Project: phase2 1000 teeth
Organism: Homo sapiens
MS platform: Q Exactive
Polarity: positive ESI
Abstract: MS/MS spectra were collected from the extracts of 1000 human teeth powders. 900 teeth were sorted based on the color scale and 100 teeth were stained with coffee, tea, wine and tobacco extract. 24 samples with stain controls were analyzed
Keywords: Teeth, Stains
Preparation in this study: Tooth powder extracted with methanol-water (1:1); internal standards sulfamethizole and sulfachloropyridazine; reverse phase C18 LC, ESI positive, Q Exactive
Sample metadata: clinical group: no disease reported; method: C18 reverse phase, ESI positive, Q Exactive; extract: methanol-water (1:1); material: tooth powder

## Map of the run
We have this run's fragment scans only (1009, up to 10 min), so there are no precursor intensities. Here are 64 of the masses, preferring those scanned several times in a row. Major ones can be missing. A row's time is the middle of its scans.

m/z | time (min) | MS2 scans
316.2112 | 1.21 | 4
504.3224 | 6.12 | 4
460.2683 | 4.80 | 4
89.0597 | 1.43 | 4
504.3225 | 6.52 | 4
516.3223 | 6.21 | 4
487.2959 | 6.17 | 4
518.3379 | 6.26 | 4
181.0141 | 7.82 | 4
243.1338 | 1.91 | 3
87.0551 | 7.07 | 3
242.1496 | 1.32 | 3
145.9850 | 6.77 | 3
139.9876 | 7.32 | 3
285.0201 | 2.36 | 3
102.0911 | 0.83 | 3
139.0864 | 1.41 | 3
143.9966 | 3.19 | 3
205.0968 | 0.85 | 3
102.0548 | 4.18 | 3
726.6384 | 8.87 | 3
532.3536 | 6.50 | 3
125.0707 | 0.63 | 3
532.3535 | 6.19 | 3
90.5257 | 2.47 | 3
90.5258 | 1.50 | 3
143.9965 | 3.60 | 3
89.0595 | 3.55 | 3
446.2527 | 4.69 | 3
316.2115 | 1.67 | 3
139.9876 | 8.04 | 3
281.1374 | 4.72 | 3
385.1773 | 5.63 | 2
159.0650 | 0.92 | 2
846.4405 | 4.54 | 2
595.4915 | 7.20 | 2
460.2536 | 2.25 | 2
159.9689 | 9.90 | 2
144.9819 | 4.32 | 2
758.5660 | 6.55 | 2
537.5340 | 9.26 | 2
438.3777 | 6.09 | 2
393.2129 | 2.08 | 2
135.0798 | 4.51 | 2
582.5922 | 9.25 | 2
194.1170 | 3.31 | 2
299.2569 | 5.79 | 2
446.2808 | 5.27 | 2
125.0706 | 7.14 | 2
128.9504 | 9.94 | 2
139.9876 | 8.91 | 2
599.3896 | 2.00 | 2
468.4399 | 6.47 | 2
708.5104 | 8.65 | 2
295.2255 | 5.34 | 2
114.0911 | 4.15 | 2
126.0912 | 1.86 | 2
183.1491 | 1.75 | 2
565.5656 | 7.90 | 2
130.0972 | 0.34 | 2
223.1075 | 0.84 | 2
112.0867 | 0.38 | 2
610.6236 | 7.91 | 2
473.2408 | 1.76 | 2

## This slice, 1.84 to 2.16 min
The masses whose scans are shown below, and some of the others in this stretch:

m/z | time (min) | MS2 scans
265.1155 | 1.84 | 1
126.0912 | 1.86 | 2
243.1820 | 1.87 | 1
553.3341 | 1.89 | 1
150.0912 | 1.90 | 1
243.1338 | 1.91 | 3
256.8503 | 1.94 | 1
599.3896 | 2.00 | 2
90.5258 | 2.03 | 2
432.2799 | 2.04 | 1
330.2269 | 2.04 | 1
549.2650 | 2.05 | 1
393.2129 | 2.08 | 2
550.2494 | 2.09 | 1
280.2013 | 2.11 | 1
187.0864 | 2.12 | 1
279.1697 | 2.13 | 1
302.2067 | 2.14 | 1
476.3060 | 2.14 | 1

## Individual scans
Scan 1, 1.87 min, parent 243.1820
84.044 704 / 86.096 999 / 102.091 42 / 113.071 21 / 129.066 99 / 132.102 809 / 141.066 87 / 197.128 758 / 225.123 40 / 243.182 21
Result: By mass alone: 141.066 C6H9N2O2+, 132.102 C6H14NO2+, 129.066 C5H9N2O2+, 86.096 C5H12N+, 84.044 C4H6NO+. Possible markers: 86.096 (leucine or isoleucine immonium), 84.044 (glutamate or glutamine fragment). Formula candidates: C11H23N4O2+ 0.19. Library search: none.

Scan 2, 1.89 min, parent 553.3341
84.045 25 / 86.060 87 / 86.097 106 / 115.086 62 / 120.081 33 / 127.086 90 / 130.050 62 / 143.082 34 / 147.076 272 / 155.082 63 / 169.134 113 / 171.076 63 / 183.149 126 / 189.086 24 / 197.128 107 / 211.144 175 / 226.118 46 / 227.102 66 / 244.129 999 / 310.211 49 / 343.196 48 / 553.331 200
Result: Tentatively CC(C)CC(N)C(=O)N1CCCC1C(=O)NC(C(=O)N1CCCC1C(=O)NC(CCC(N)=O)C(=O)O)C(C)C or a related isomer (C26H44N6O7, [M+H]+).
Annotated peaks:
- m/z 86.060 C4H8NO+
- m/z 86.097 C5H12N+
- m/z 115.086 C5H11N2O+
- m/z 127.086 C6H11N2O+
- m/z 130.050 C5H8NO3+
- m/z 147.076 C5H11N2O3+
- m/z 155.082 C7H11N2O2+
- m/z 169.134 C9H17N2O+
- m/z 171.076 C7H11N2O3+
- m/z 183.149 C10H19N2O+
- m/z 197.128 C10H17N2O2+
- m/z 211.144 C11H19N2O2+
- m/z 226.118 C10H16N3O3+
- m/z 227.102 C10H15N2O4+
- m/z 244.129 C10H18N3O4+
- m/z 310.211 C16H28N3O3+
- m/z 343.196 C15H27N4O5+
- m/z 553.331 precursor
Candidates for C26H44N6O7 [M+H]+, with the chance of each:
- 0.26 CC(C)CC(N)C(=O)N1CCCC1C(=O)NC(C(=O)N1CCCC1C(=O)NC(CCC(N)=O)C(=O)O)C(C)C
- 0.04 CCC(C)C(N)C(=O)N1CCCC1C(=O)NC(C(=O)N1CCCC1C(=O)NC(CCC(N)=O)C(=O)O)C(C)C (in silico)
- 0.70 none of these

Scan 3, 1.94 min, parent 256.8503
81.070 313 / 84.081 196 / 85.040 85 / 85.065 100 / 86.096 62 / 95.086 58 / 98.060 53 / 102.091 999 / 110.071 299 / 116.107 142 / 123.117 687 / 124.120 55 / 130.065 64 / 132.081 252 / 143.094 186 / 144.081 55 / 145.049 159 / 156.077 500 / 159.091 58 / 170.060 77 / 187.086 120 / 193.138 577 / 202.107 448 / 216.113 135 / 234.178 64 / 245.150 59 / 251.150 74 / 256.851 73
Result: Formula: undetermined. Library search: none.

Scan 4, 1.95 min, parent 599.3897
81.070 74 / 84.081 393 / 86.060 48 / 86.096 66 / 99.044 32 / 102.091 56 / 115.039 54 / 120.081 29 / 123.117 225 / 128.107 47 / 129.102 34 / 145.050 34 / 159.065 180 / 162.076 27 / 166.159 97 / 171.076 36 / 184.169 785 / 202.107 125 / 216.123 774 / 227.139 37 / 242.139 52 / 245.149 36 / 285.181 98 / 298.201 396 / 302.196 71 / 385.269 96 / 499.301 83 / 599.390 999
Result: Ion formula probably C31H55N2O9+.
Annotated peaks:
- m/z 81.070 C6H9+
- m/z 84.081 C5H10N+
- m/z 86.060 C4H8NO+
- m/z 86.096 C5H12N+
- m/z 99.044 C5H7O2+
- m/z 102.091 C5H12NO+
- m/z 115.039 C5H7O3+
- m/z 123.117 C9H15+
- m/z 128.107 C7H14NO+
- m/z 129.102 C6H13N2O+
- m/z 145.050 C6H9O4+
- m/z 159.065 C7H11O4+
- m/z 166.159 C11H20N+
- m/z 171.076 C7H11N2O3+
- m/z 184.169 C11H22NO+
- m/z 202.107 C9H16NO4+
- m/z 216.123 C10H18NO4+
- m/z 227.139 C11H19N2O3+
- m/z 242.139 C12H20NO4+
- m/z 245.149 C11H21N2O4+
- m/z 285.181 C14H25N2O4+
- m/z 298.201 C16H28NO4+
- m/z 302.196 C15H28NO5+
- m/z 385.269 C20H37N2O5+
- m/z 499.301 C25H43N2O8+ (C6H12O lost)
- m/z 599.390 precursor

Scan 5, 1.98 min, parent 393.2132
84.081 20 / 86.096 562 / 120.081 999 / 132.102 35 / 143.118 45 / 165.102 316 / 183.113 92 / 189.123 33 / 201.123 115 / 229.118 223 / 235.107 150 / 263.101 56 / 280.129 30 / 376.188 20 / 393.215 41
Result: Tentatively CC(C)CC(N)C(=O)NC(CC(=O)O)C(=O)NC(Cc1ccccc1)C(N)=O or a related isomer (C19H28N4O5, [M+H]+).
Annotated peaks:
- m/z 86.096 C5H12N+
- m/z 120.081 C8H10N+
- m/z 143.118 C7H15N2O+
- m/z 165.102 C9H13N2O+
- m/z 183.113 C9H15N2O2+
- m/z 201.123 C9H17N2O3+ (C10H12N2O2 lost)
- m/z 229.118 C10H17N2O4+ (C9H12N2O lost)
- m/z 235.107 C12H15N2O3+ (C7H14N2O2 lost)
- m/z 263.101 C13H15N2O4+ (C6H14N2O lost)
- m/z 393.215 precursor
Candidates for C19H28N4O5 [M+H]+, with the chance of each:
- 0.24 CC(C)CC(N)C(=O)NC(CC(=O)O)C(=O)NC(Cc1ccccc1)C(N)=O
- 0.05 CCC(C)C(N)C(=O)NC(CC(=O)O)C(=O)NC(Cc1ccccc1)C(N)=O (in silico)
- 0.71 none of these

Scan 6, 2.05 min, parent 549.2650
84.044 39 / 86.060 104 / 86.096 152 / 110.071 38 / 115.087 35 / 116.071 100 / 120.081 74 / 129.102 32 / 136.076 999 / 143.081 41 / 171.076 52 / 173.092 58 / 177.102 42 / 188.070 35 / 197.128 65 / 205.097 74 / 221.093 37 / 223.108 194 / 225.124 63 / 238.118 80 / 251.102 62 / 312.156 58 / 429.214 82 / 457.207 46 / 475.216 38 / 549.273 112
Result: Ion formula probably C25H37N6O8+.
Annotated peaks:
- m/z 86.060 C4H8NO+
- m/z 86.096 C5H12N+
- m/z 116.071 C5H10NO2+
- m/z 120.081 C8H10N+
- m/z 136.076 C8H10NO+
- m/z 143.081 C6H11N2O2+
- m/z 171.076 C7H11N2O3+
- m/z 173.092 C7H13N2O3+
- m/z 177.102 C10H13N2O+
- m/z 197.128 C10H17N2O2+
- m/z 205.097 C11H13N2O2+
- m/z 223.108 C11H15N2O3+
- m/z 225.124 C11H17N2O3+
- m/z 238.118 C11H16N3O3+
- m/z 251.102 C12H15N2O4+
- m/z 429.214 C22H29N4O5+ (C3H8N2O3 lost)
- m/z 457.207 C23H29N4O6+ (C2H8N2O2 lost)

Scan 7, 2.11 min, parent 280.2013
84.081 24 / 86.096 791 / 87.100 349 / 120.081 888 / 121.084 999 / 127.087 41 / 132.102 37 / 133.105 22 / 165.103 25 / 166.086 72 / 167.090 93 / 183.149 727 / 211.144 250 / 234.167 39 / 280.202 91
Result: Ion formula probably C15H26N3O2+. Another ion of the same compound would help confirm this.
Annotated peaks:
- m/z 86.096 C5H12N+ (C10H14N2O2 lost)
- m/z 120.081 C8H10N+ (C7H16N2O2 lost)
- m/z 127.087 C6H11N2O+ (C9H15NO lost)
- m/z 166.086 C9H12NO2+ (C6H14N2 lost)
- m/z 183.149 C10H19N2O+ (C5H7NO lost)
- m/z 211.144 C11H19N2O2+ (C4H7N lost)
- m/z 280.202 precursor

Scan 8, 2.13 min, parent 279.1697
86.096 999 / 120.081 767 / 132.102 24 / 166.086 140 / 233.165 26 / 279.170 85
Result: Tentatively H-Leu-Phe-OH, CC(C)CC(N)C(=O)NC(Cc1ccccc1)C(=O)O or a related isomer (C15H22N2O3, [M+H]+). Likely class: Carboxylic acids and derivatives.
Annotated peaks:
- m/z 86.096 C5H12N+ (C10H11NO3 lost)
- m/z 120.081 C8H10N+ (C7H13NO3 lost)
- m/z 166.086 C9H12NO2+ (C6H11NO lost)
- m/z 279.170 precursor

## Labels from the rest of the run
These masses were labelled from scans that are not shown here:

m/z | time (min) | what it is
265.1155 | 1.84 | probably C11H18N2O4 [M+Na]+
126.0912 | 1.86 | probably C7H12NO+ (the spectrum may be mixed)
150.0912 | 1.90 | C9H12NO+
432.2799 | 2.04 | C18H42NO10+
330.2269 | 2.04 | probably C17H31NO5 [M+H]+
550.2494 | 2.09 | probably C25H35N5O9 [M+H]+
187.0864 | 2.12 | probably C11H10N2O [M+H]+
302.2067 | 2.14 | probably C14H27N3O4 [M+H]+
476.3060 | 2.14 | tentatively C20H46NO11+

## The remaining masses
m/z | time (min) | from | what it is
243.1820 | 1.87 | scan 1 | no label
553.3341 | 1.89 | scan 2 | tentatively CC(C)CC(N)C(=O)N1CCCC1C(=O)NC(C(=O)N1CCCC1C(=O)NC(CCC(N)=O)C(=O)O)C(C)C or an isomer, C26H44N6O7 [M+H]+
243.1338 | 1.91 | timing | probably [M+H]+ of the molecule that gives 265.1155 (C11H18N2O4)
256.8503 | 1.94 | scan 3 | no label
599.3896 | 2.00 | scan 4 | tentatively C31H55N2O9+
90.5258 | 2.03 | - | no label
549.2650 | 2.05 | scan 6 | tentatively C25H37N6O8+
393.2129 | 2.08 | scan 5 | tentatively CC(C)CC(N)C(=O)NC(CC(=O)O)C(=O)NC(Cc1ccccc1)C(N)=O or an isomer, C19H28N4O5 [M+H]+
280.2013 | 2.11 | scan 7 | tentatively C15H26N3O2+
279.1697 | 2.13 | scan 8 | tentatively H-Leu-Phe-OH or an isomer, C15H22N2O3 [M+H]+

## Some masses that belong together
- At 1.84 min, 2 masses probably come from one molecule, C11H18N2O4: 265.1155 [M+Na]+ and 243.1338 [M+H]+.